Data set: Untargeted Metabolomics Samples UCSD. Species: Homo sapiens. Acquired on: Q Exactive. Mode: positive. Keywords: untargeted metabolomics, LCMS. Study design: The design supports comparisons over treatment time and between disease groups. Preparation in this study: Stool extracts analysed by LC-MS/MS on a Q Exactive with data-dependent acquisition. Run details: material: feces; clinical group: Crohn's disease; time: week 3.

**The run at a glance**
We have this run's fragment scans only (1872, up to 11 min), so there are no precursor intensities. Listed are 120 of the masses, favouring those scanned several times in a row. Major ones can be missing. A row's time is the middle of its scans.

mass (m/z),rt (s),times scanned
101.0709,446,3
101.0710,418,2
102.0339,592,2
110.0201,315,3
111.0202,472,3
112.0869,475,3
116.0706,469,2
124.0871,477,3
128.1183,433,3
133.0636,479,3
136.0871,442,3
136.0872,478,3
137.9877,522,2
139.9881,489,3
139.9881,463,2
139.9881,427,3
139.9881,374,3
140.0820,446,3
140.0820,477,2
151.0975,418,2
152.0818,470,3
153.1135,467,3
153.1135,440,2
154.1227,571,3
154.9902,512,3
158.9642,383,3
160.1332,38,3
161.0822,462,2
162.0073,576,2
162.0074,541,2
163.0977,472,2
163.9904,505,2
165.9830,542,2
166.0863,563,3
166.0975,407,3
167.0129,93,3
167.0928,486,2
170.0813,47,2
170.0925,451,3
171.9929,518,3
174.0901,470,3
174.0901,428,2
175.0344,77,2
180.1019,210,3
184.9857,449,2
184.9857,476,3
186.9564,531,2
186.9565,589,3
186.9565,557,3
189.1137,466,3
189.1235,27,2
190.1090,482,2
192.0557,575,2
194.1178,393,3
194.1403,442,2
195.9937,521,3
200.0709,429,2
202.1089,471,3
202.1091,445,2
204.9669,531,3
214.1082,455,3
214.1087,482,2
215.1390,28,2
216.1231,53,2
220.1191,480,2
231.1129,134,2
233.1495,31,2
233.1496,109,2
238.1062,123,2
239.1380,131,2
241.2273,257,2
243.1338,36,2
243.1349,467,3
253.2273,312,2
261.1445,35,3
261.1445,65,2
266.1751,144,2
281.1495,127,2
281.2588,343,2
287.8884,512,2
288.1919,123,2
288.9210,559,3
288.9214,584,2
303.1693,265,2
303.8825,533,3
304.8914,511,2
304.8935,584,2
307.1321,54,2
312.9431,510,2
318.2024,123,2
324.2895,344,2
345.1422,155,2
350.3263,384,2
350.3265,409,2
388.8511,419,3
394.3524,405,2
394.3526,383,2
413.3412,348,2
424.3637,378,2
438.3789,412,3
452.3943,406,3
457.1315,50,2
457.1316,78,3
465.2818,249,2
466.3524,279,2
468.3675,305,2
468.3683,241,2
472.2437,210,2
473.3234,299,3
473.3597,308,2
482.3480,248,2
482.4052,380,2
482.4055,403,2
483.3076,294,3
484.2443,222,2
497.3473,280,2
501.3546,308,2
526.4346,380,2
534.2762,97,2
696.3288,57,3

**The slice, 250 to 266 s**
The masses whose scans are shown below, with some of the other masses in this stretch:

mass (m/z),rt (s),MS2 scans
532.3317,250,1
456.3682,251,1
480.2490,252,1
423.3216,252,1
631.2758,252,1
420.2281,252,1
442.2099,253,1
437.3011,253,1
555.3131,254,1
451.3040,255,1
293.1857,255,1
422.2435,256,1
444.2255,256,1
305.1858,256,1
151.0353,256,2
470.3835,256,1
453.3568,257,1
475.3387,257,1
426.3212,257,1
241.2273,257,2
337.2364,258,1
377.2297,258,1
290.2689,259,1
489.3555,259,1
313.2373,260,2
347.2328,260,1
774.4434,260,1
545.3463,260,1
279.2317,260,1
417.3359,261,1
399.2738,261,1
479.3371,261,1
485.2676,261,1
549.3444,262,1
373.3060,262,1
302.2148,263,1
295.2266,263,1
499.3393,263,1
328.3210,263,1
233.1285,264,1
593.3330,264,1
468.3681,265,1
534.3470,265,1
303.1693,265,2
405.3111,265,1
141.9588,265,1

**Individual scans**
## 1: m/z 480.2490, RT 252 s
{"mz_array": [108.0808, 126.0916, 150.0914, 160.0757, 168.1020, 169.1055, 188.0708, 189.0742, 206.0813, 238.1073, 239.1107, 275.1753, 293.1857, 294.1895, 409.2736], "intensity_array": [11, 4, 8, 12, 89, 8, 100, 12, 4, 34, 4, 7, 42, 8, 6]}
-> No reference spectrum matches. Ranked ion formulas (unconfirmed): C27H34N3O5+ 0.52. The first would be C27H33N3O5 as [M+H]+. Under C27H34N3O5+: fragments: 293.1857 C16H25N2O3+, 275.1753 C16H23N2O2+, 238.1073 C12H16NO4+, 188.0708 C11H10NO2+, 168.1020 C9H14NO2+, 160.0757 C10H10NO+, 150.0914 C9H12NO+, 126.0916 C7H12NO+, 108.0808 C7H10N+.

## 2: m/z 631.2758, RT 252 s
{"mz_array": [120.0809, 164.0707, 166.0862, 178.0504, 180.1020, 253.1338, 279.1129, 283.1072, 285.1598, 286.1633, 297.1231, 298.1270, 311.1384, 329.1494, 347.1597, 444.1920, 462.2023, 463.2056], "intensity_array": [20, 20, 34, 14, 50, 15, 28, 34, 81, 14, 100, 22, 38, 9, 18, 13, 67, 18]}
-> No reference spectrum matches. No confident formula. Fragments with one fitting formula: 120.0809 C8H10N+. Commonly read as 120.0809 (phenylalanine immonium), though other structures fit.

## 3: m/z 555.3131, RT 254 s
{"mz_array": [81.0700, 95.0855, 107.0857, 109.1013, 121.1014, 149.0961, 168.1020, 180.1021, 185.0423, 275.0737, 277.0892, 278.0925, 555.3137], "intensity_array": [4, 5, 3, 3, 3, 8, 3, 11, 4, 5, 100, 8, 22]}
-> Likely formula C27H48O10 ([M+Na]+, ion C27H48NaO10+).
Peaks:
555.3137 C27H48NaO10+ (precursor)
277.0892 C9H18NaO8+
275.0737 C9H16NaO8+
185.0423 C6H10NaO5+
149.0961 C10H13O+
95.0855 C7H11+
81.0700 C6H9+

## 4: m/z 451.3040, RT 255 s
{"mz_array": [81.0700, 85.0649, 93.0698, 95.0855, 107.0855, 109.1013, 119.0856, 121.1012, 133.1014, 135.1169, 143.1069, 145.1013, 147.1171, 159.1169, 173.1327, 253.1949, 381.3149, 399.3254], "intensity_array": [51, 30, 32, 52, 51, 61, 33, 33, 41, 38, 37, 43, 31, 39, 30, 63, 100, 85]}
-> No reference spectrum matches. No confident formula. Fragments with one fitting formula: 173.1327 C13H17+, 159.1169 C12H15+, 147.1171 C11H15+, 145.1013 C11H13+, 143.1069 C8H15O2+, 135.1169 C10H15+, 133.1014 C10H13+, 121.1012 C9H13+, 119.0856 C9H11+, 109.1013 C8H13+, 107.0855 C8H11+, 95.0855 C7H11+, 93.0698 C7H9+, 85.0649 C5H9O+, 81.0700 C6H9+.

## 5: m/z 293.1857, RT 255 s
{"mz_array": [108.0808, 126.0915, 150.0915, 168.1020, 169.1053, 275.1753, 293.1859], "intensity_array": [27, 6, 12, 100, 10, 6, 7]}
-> The ion is C16H25N2O3+.
Peaks:
293.1859 C16H25N2O3+ (precursor)
275.1753 C16H23N2O2+ (loss of H2O)
168.1020 C9H14NO2+
150.0915 C9H12NO+
126.0915 C7H12NO+
108.0808 C7H10N+

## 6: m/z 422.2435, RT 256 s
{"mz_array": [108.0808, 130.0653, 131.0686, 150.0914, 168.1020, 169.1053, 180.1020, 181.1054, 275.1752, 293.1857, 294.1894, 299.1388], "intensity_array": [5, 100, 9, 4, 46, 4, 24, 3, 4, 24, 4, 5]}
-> Likely formula C25H31N3O3 ([M+H]+, ion C25H32N3O3+).
Peaks:
299.1388 C17H19N2O3+
293.1857 C16H25N2O3+
275.1752 C16H23N2O2+
180.1020 C10H14NO2+
168.1020 C9H14NO2+
130.0653 C9H8N+
108.0808 C7H10N+

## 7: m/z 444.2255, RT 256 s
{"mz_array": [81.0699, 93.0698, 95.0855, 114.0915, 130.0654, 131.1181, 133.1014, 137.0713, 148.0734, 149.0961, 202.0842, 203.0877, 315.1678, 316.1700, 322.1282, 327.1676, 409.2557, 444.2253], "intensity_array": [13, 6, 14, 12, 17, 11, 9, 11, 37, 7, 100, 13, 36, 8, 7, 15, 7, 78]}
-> Appears at about the same time as scan 6, and the two masses fit one molecule, C25H31N3O3, as [M+H]+ there and [M+Na]+ here. That would make the ion C25H31N3NaO3+.
Peaks:
444.2253 C25H31N3NaO3+ (precursor)
327.1676 C17H24N2NaO3+
315.1678 C16H24N2NaO3+
202.0842 C10H13NNaO2+
149.0961 C10H13O+
148.0734 C7H11NNaO+
137.0713 C7H9N2O+
133.1014 C10H13+
131.1181 C6H15N2O+
130.0654 C9H8N+
114.0915 C6H12NO+
95.0855 C7H11+
93.0698 C7H9+
81.0699 C6H9+

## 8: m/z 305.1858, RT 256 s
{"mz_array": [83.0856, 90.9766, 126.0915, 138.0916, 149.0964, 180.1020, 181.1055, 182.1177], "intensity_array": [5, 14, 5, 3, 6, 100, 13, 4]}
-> Tentative composition C17H25N2O3+. This scan alone may not settle the call.
Peaks:
180.1020 C10H14NO2+
149.0964 C10H13O+
126.0915 C7H12NO+
83.0856 C6H11+

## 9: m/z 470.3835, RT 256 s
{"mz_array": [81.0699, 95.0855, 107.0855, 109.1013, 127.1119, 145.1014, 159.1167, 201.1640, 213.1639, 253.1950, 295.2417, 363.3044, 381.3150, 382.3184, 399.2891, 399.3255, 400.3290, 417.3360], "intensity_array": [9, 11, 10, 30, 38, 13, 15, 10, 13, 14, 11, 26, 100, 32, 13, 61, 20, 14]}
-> Likely formula C27H48O5 ([M+NH4]+, ion C27H52NO5+).
Candidates for C27H48O5 [M+NH4]+, with the chance of each:
0.14 5beta-Bufol, CC(CCCC(C)(O)CO)C1CCC2C3C(O)CC4CC(O)CCC4(C)C3CC(O)C12C
0.08 5b-Cholestane-3a,7a,12a,24,25-pentol, CC(CCC(O)C(C)(C)O)C1CCC2C3C(O)CC4CC(O)CCC4(C)C3CC(O)C12C
0.05 5b-Cholestane-3a,7a,12a,23R,25-pentol, CC(CC(O)CC(C)(C)O)C1CCC2C3C(O)CC4CC(O)CCC4(C)C3CC(O)C12C
0.04 5beta-cholestane-3alpha,7alpha,12alpha,24,26-pentol, CC(CO)C(O)CCC(C)C1CCC2C3C(O)CC4CC(O)CCC4(C)C3CC(O)C12C
0.69 none of these
Peaks:
417.3360 C27H45O3+ (loss of 2 H2O + NH3)
399.3255 C27H43O2+
381.3150 C27H41O+
253.1950 C19H25+
213.1639 C16H21+
201.1640 C15H21+
159.1167 C12H15+
145.1014 C11H13+
127.1119 C8H15O+
109.1013 C8H13+
107.0855 C8H11+
95.0855 C7H11+
81.0699 C6H9+

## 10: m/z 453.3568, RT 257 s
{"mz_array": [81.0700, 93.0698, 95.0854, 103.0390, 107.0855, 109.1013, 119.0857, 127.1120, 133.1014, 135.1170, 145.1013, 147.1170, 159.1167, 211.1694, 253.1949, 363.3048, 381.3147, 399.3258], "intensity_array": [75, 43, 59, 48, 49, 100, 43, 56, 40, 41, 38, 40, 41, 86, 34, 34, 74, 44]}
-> Appears at about the same time as scan 9, and the two masses fit one molecule, C27H48O5, as [M+NH4]+ there and [M+H]+ here. [M+H]+ of C27H48O5; a weak lead is 5beta-Bufol, CC(CCCC(C)(O)CO)C1CCC2C3C(O)CC4CC(O)CCC4(C)C3CC(O)C12C or something close to it. Likely class: Steroids and steroid derivatives.
Peaks:
399.3258 C27H43O2+ (loss of 3 H2O)
381.3147 C27H41O+
363.3048 C27H39+
211.1694 C13H23O2+
159.1167 C12H15+
147.1170 C11H15+
145.1013 C11H13+
135.1170 C10H15+
133.1014 C10H13+
127.1120 C8H15O+
119.0857 C9H11+
109.1013 C8H13+
107.0855 C8H11+
103.0390 C4H7O3+
95.0854 C7H11+
93.0698 C7H9+
81.0700 C6H9+

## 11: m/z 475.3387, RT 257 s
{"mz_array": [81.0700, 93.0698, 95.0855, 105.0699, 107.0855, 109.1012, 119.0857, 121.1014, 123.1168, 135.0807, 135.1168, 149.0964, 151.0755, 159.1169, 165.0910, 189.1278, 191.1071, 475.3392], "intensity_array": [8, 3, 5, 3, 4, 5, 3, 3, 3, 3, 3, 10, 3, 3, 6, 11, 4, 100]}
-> Comes out with scan 10, and the two masses fit one molecule, C27H48O5, as [M+H]+ there and [M+Na]+ here. So this ion is probably C27H48NaO5+.
Peaks:
475.3392 C27H48NaO5+ (precursor)
191.1071 C12H15O2+
189.1278 C13H17O+
165.0910 C10H13O2+
159.1169 C12H15+
151.0755 C9H11O2+
149.0964 C10H13O+
135.1168 C10H15+
135.0807 C9H11O+
123.1168 C9H15+
121.1014 C9H13+
119.0857 C9H11+
109.1012 C8H13+
107.0855 C8H11+
105.0699 C8H9+
95.0855 C7H11+
93.0698 C7H9+
81.0700 C6H9+

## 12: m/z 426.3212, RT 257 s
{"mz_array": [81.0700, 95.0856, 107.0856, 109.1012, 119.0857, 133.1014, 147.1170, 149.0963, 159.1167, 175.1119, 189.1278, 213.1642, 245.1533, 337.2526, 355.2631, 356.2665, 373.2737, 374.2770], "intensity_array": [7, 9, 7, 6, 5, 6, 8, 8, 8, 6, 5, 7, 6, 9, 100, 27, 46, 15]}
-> Level 2: cholic acid | C24H40O5 | [M+NH4]+ | CC(CCC(=O)O)C1CCC2C3C(O)CC4CC(O)CCC4(C)C3CC(O)C12C.
Peaks:
373.2737 C24H37O3+ (loss of 2 H2O + NH3)
355.2631 C24H35O2+
337.2526 C24H33O+
213.1642 C16H21+
159.1167 C12H15+
147.1170 C11H15+
133.1014 C10H13+
119.0857 C9H11+
107.0856 C8H11+
95.0856 C7H11+
81.0700 C6H9+

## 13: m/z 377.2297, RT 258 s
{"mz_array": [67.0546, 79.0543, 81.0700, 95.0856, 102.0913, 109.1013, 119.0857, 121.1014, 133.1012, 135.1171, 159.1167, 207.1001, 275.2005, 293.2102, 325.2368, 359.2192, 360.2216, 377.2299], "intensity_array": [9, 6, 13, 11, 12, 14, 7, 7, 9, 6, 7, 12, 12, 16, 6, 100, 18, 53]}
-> Likely formula C20H34O5 ([M+Na]+, ion C20H34NaO5+).
Candidates for C20H34O5 [M+Na]+, with the chance of each:
0.18 dinoprost, CCCCCC(O)C=CC1C(O)CC(O)C1CC=CCCCC(=O)O
0.13 CCCCCC(O)C=CC(C=O)C(CCCCCCC(=O)O)C(C)=O
0.06 Prostaglandin H1, CCCCCC(O)C=CC1C2CC(OO2)C1CCCCCCC(=O)O
0.04 6-beta-Prostaglandin I1, CCCCCC(O)C=CC1C(O)CC2OC(CCCCC(=O)O)CC21
0.59 none of these
Peaks:
377.2299 C20H34NaO5+ (precursor)
359.2192 C20H32NaO4+ (loss of H2O)
325.2368 C19H33O4+ (loss of CHNaO)
275.2005 C18H27O2+
207.1001 C10H16NaO3+
159.1167 C12H15+
135.1171 C10H15+
133.1012 C10H13+
121.1014 C9H13+
119.0857 C9H11+
109.1013 C8H13+
95.0856 C7H11+
81.0700 C6H9+
79.0543 C6H7+
67.0546 C5H7+

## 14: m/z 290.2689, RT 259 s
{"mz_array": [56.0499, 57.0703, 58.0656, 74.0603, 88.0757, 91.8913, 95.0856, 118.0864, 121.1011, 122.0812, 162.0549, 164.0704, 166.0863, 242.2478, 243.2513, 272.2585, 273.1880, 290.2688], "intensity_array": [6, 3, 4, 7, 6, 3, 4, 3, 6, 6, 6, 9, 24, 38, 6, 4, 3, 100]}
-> Tentative composition C16H36NO3+.
Candidates for C16H36NO3 [M]+, with the chance of each:
0.32 dodecyl-hydroxy-bis(2-hydroxyethyl)azanium, CCCCCCCCCCCC[N+](O)(CCO)CCO
0.06 CCCCCCCCCCCC[N+](CO)(CO)CCO (in silico)
0.62 none of these
Peaks:
290.2688 C16H36NO3+ (precursor)
272.2585 C16H34NO2+ (loss of H2O)
242.2478 C15H32NO+ (loss of CH4O2)
122.0812 C4H12NO3+
121.1011 C9H13+
118.0864 C5H12NO2+
95.0856 C7H11+
88.0757 C4H10NO+
74.0603 C3H8NO+
58.0656 C3H8N+
57.0703 C4H9+
56.0499 C3H6N+

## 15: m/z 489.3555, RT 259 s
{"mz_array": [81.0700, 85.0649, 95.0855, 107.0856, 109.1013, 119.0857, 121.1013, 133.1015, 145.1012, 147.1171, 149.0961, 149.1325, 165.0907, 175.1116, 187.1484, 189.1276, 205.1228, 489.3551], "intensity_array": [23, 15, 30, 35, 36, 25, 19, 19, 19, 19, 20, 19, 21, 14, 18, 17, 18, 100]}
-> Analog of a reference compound (CC(C(O)C=CC(C)(C)O)C1CCC2(C)C3C(=O)C=C4C(CCC(O)C4(C)C)C3(C)CCC12C); mass difference +15.9949, +O. That gives C30H48O5 ([M+H]+). The scaffold is a hypothesis.
Peaks:
489.3551 C30H49O5+ (precursor)
205.1228 C13H17O2+
189.1276 C13H17O+
187.1484 C14H19+
175.1116 C12H15O+
165.0907 C10H13O2+
149.1325 C11H17+
149.0961 C10H13O+
147.1171 C11H15+
145.1012 C11H13+
133.1015 C10H13+
121.1013 C9H13+
119.0857 C9H11+
109.1013 C8H13+
107.0856 C8H11+
95.0855 C7H11+
85.0649 C5H9O+
81.0700 C6H9+

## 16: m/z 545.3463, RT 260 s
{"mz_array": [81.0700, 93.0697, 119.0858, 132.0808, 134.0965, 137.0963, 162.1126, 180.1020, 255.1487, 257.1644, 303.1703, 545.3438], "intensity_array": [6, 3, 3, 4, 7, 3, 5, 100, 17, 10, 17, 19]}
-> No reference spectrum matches. No confident formula. Fragments with one fitting formula: 134.0965 C9H12N+, 81.0700 C6H9+.

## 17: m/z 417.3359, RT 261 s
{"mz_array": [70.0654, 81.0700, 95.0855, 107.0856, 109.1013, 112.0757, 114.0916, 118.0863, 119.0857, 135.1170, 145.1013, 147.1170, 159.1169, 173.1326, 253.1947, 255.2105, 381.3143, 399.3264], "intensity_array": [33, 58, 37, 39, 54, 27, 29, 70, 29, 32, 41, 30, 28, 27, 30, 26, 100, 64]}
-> Appears at about the same time as scan 9, and the two masses fit one molecule, C27H48O5, as [M+NH4]+ there and [M+H-2H2O]+ here. Without that clue: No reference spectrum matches. No confident formula. Mass differences fit H2O to 399.3264, 2 H2O to 381.3143. Fragments with one fitting formula: 173.1326 C13H17+, 159.1169 C12H15+, 147.1170 C11H15+, 145.1013 C11H13+, 135.1170 C10H15+, 119.0857 C9H11+, 118.0863 C5H12NO2+, 114.0916 C6H12NO+, 112.0757 C6H10NO+, 109.1013 C8H13+, 107.0856 C8H11+, 95.0855 C7H11+, 81.0700 C6H9+, 70.0654 C4H8N+. Commonly read as 70.0654 (proline immonium), though other structures fit.

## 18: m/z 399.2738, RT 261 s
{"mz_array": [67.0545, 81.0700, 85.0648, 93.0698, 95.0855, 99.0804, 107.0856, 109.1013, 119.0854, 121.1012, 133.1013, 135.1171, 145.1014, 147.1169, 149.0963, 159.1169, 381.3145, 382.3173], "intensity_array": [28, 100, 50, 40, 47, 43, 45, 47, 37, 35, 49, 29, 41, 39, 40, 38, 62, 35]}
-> Likely formula C22H38O6 ([M+H]+, ion C22H39O6+).
Peaks:
159.1169 C12H15+
149.0963 C10H13O+
147.1169 C11H15+
145.1014 C11H13+
135.1171 C10H15+
133.1013 C10H13+
121.1012 C9H13+
119.0854 C9H11+
109.1013 C8H13+
107.0856 C8H11+
99.0804 C6H11O+
95.0855 C7H11+
93.0698 C7H9+
85.0648 C5H9O+
81.0700 C6H9+
67.0545 C5H7+

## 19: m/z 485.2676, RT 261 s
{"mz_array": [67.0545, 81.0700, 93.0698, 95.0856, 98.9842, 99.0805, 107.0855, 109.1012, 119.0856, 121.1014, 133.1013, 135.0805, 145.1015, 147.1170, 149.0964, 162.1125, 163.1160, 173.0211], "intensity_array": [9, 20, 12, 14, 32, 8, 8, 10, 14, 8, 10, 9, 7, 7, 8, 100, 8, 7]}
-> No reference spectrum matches. No confident formula. Fragments with one fitting formula: 162.1125 C7H16NO3+, 149.0964 C10H13O+, 147.1170 C11H15+, 145.1015 C11H13+, 135.0805 C9H11O+, 133.1013 C10H13+, 121.1014 C9H13+, 119.0856 C9H11+, 109.1012 C8H13+, 107.0855 C8H11+, 99.0805 C6H11O+, 95.0856 C7H11+, 93.0698 C7H9+, 81.0700 C6H9+, 67.0545 C5H7+.

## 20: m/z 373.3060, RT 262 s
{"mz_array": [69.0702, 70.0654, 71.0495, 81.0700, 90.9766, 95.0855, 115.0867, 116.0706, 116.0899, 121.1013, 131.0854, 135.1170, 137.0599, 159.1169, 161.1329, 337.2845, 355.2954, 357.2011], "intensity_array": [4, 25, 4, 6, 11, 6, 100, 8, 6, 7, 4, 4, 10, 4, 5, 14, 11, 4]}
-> Likely formula C20H40N2O4 ([M+H]+, ion C20H41N2O4+). Likely class: Carboxylic acids and derivatives.
Peaks:
355.2954 C20H39N2O3+ (loss of H2O)
337.2845 C20H37N2O2+ (loss of 2 H2O)
161.1329 C12H17+
137.0599 C8H9O2+
135.1170 C10H15+
131.0854 C10H11+
121.1013 C9H13+
116.0706 C5H10NO2+
115.0867 C5H11N2O+
95.0855 C7H11+
81.0700 C6H9+
71.0495 C4H7O+
70.0654 C4H8N+
69.0702 C5H9+

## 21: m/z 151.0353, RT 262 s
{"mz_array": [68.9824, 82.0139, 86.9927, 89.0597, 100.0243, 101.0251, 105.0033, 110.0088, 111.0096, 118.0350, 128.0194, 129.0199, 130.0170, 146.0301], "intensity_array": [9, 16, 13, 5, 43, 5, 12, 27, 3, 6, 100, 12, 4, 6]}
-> Probably not a sample metabolite as such: magnesium adduct ion, MgC5H7N2O2+.

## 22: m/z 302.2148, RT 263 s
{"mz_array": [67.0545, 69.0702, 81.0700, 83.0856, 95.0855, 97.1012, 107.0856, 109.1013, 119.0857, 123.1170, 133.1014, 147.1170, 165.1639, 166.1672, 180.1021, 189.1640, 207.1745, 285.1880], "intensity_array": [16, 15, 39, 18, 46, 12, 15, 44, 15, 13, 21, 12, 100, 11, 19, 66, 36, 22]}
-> Tentative composition C16H32NO2S+.
Peaks:
285.1880 C16H29O2S+ (loss of NH3)
207.1745 C14H23O+
189.1640 C14H21+
165.1639 C12H21+
147.1170 C11H15+
133.1014 C10H13+
123.1170 C9H15+
119.0857 C9H11+
109.1013 C8H13+
107.0856 C8H11+
97.1012 C7H13+
95.0855 C7H11+
83.0856 C6H11+
81.0700 C6H9+
69.0702 C5H9+
67.0545 C5H7+

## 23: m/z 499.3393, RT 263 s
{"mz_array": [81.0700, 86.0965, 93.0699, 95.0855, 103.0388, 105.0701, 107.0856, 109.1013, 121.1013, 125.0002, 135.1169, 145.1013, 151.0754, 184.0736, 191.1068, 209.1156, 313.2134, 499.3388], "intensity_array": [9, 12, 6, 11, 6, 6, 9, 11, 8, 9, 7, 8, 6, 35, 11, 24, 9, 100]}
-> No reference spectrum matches. No confident formula. Fragments with one fitting formula: 145.1013 C11H13+, 135.1169 C10H15+, 121.1013 C9H13+, 109.1013 C8H13+, 107.0856 C8H11+, 105.0701 C8H9+, 103.0388 C4H7O3+, 95.0855 C7H11+, 93.0699 C7H9+, 86.0965 C5H12N+, 81.0700 C6H9+.

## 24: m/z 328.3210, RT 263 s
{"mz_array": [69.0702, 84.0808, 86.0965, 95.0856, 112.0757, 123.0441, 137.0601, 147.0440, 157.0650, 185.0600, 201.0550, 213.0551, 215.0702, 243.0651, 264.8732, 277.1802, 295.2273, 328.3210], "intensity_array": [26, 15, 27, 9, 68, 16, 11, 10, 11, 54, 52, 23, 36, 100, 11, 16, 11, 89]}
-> Tentative composition C20H42NO2+. This scan alone may not settle the call.

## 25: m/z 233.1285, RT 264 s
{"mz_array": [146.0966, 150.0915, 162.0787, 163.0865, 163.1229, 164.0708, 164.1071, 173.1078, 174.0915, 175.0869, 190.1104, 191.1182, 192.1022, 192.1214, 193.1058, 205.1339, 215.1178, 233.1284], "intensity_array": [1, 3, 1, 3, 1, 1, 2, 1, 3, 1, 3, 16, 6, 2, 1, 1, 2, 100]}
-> The ion is C13H17N2O2+.
Peaks:
233.1284 C13H17N2O2+ (precursor)
215.1178 C13H15N2O+ (loss of H2O)
205.1339 C12H17N2O+ (loss of CO)
192.1022 C11H14NO2+ (loss of C2H3N)
191.1182 C11H15N2O+ (loss of C2H2O)
190.1104 C11H14N2O+•
174.0915 C11H12NO+ (loss of C2H5NO)
173.1078 C11H13N2+ (loss of C2H4O2)
164.1071 C10H14NO+ (loss of C3H3NO)
163.1229 C10H15N2+ (loss of C3H2O2)
163.0865 C9H11N2O+ (loss of C4H6O)
150.0915 C9H12NO+ (loss of C4H5NO)
146.0966 C10H12N+ (loss of C3H5NO2)

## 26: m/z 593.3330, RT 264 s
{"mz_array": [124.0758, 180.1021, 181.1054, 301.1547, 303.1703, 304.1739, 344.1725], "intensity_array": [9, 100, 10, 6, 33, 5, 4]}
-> Tentatively Urobilinogen, CCC1=C(C)C(Cc2[nH]c(Cc3[nH]c(CC4NC(=O)C(C)=C4CC)c(C)c3CCC(=O)O)c(CCC(=O)O)c2C)NC1=O (C33H44N4O6, [M+H]+).
Candidates for C33H44N4O6 [M+H]+, with the chance of each:
0.64 Urobilinogen, CCC1=C(C)C(Cc2[nH]c(Cc3[nH]c(CC4NC(=O)C(C)=C4CC)c(C)c3CCC(=O)O)c(CCC(=O)O)c2C)NC1=O
0.06 CCC1=C(C)C(Cc2[nH]c(Cc3[nH]c(CC4NC(=O)C(CC)=C4C)c(C)c3CCC(=O)O)c(CCC(=O)O)c2C)NC1=O
0.30 none of these
Peaks:
303.1703 C17H23N2O3+
301.1547 C17H21N2O3+
180.1021 C10H14NO2+
124.0758 C7H10NO+

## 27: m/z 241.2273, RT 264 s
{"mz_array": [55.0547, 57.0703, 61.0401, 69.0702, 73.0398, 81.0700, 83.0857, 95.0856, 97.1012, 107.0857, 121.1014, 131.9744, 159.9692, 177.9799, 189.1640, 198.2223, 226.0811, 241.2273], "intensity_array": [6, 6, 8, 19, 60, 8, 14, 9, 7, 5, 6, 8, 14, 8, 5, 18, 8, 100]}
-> Likely formula C14H28N2O ([M+H]+, ion C14H29N2O+).
Candidates for C14H28N2O [M+H]+, with the chance of each:
0.08 5,5-dipentyl-1,3-diazinan-2-one, CCCCCC1(CCCCC)CNC(=O)NC1
0.08 4-undecylimidazolidin-2-one, CCCCCCCCCCCC1CNC(=O)N1
0.84 none of these
Peaks:
241.2273 C14H29N2O+ (precursor)
198.2223 C13H28N+ (loss of HNCO)
121.1014 C9H13+
107.0857 C8H11+
97.1012 C7H13+
95.0856 C7H11+
83.0857 C6H11+
81.0700 C6H9+
73.0398 C2H5N2O+
69.0702 C5H9+
57.0703 C4H9+
55.0547 C4H7+

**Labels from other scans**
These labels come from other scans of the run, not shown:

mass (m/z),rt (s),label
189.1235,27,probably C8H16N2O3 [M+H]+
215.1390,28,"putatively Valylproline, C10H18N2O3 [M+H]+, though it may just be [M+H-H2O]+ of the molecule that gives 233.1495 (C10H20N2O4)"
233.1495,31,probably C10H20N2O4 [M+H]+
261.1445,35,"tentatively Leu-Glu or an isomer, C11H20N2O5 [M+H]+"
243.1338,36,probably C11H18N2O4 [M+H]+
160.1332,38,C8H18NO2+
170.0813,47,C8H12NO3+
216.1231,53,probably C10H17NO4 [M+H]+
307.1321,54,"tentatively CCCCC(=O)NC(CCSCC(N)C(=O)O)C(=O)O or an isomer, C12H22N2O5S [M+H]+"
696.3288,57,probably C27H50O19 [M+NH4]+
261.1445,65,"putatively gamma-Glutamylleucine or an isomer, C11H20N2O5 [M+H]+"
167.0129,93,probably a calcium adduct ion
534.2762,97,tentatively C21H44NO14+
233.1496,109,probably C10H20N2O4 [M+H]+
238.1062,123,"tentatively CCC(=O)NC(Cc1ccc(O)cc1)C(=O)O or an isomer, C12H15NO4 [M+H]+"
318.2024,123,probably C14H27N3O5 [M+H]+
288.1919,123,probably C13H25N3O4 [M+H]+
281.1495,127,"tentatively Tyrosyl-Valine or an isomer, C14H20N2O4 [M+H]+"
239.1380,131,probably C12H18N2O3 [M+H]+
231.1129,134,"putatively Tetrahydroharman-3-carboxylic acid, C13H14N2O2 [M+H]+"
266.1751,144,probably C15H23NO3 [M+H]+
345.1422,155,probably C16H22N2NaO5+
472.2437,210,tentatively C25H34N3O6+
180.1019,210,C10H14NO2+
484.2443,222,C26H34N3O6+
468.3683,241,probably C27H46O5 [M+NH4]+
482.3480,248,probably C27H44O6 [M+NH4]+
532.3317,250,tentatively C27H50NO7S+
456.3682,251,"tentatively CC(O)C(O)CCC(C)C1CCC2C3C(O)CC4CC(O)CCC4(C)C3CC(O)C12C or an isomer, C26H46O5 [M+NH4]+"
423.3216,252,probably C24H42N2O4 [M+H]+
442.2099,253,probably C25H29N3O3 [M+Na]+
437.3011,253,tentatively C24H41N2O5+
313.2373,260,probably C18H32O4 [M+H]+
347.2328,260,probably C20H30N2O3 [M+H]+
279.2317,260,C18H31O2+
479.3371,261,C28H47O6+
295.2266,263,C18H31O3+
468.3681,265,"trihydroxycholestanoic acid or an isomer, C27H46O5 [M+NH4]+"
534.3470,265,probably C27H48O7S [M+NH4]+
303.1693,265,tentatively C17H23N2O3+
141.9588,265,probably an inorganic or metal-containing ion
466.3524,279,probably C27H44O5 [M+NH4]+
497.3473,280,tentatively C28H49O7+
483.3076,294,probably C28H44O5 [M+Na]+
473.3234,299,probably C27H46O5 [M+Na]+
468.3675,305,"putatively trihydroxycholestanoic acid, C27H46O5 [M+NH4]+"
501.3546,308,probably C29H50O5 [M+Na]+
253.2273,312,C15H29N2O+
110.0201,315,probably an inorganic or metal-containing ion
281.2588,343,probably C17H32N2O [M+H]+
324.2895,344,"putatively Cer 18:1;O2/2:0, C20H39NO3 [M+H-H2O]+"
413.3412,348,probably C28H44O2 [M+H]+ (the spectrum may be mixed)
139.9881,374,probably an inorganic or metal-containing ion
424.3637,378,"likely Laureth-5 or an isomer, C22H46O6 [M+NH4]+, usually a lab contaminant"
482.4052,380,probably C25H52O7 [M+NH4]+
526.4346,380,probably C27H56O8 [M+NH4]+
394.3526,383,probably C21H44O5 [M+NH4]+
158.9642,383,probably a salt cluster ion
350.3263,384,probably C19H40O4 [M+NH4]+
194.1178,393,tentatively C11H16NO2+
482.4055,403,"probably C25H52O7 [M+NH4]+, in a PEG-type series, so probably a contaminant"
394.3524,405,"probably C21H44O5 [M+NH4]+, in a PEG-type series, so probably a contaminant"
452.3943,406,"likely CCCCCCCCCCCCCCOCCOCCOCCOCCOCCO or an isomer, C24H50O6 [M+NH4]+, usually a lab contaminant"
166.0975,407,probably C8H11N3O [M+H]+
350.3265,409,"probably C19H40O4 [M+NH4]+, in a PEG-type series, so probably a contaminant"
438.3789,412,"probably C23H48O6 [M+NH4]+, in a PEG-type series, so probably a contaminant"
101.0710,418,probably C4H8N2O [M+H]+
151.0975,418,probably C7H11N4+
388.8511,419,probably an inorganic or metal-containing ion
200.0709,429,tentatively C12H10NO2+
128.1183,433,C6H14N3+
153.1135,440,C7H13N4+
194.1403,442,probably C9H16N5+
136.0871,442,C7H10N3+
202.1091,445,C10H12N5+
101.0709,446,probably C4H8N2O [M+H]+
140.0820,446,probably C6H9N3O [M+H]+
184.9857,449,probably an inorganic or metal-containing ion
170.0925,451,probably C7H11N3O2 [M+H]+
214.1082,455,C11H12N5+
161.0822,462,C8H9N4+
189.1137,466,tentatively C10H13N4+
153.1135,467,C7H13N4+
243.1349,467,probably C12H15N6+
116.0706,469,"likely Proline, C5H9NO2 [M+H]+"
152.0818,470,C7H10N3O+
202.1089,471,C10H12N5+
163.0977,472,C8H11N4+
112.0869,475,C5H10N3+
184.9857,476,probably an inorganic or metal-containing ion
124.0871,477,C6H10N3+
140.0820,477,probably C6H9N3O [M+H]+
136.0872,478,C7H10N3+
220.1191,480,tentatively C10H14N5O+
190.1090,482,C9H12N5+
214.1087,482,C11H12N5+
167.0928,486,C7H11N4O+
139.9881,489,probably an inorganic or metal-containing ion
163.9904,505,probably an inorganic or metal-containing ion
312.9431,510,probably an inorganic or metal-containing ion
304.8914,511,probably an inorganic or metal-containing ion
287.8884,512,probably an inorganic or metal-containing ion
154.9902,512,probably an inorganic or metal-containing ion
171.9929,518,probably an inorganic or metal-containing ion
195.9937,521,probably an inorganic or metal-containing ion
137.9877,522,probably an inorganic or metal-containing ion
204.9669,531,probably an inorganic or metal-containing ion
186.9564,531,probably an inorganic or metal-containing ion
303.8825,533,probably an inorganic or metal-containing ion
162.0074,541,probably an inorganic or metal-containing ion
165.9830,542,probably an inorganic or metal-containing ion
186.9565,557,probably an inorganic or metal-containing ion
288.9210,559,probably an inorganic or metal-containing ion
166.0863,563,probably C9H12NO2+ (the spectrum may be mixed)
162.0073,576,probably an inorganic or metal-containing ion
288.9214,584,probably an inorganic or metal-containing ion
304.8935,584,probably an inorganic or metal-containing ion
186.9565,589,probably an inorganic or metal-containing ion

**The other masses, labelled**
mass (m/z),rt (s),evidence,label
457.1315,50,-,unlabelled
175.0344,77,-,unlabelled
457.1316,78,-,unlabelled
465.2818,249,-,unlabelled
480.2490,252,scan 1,unlabelled
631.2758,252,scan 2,unlabelled
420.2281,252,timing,probably [M+H]+ of the molecule that gives 442.2099 (C25H29N3O3)
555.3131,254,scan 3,probably C27H48O10 [M+Na]+
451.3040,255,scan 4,unlabelled
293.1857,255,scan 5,C16H25N2O3+
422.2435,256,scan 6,probably C25H31N3O3 [M+H]+
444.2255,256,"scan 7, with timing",probably [M+Na]+ of the molecule that gives 422.2435 (C25H31N3O3)
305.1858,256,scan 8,tentatively C17H25N2O3+
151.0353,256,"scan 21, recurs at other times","probably a magnesium adduct ion (perhaps background, or a peak's tail)"
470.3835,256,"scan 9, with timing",probably [M+NH4]+ of the molecule that gives 453.3568 (tentatively 5beta-Bufol or an isomer)
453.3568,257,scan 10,"tentatively 5beta-Bufol or an isomer, C27H48O5 [M+H]+"
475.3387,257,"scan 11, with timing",probably [M+Na]+ of the molecule that gives 453.3568 (tentatively 5beta-Bufol or an isomer)
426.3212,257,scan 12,"putatively cholic acid, C24H40O5 [M+NH4]+"
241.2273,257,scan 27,probably C14H28N2O [M+H]+
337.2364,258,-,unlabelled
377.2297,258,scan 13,probably C20H34O5 [M+Na]+
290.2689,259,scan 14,tentatively C16H36NO3+
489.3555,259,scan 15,probably C30H48O5 [M+H]+
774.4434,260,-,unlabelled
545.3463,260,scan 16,unlabelled
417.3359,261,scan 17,unlabelled
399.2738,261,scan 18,probably C22H38O6 [M+H]+
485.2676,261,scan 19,unlabelled
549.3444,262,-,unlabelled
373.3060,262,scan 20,probably C20H40N2O4 [M+H]+
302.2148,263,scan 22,tentatively C16H32NO2S+
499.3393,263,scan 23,unlabelled
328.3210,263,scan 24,tentatively C20H42NO2+
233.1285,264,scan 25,C13H17N2O2+
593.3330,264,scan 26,"tentatively Urobilinogen, C33H44N4O6 [M+H]+"
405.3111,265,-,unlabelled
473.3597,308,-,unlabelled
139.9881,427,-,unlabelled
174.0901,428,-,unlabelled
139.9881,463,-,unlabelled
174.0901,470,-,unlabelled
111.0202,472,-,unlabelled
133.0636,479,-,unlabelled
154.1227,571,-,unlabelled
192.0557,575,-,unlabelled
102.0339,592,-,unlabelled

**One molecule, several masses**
- At 253 s, 2 masses probably come from one molecule, C25H29N3O3: 442.2099 [M+Na]+ and 420.2281 [M+H]+.
- At 256 s, 2 masses probably come from one molecule, C25H31N3O3: 422.2435 [M+H]+ and 444.2255 [M+Na]+.
- At 257 s, 3 masses probably come from one molecule, tentatively 5beta-Bufol or an isomer (C27H48O5): 453.3568 [M+H]+, 475.3387 [M+Na]+ and 470.3835 [M+NH4]+.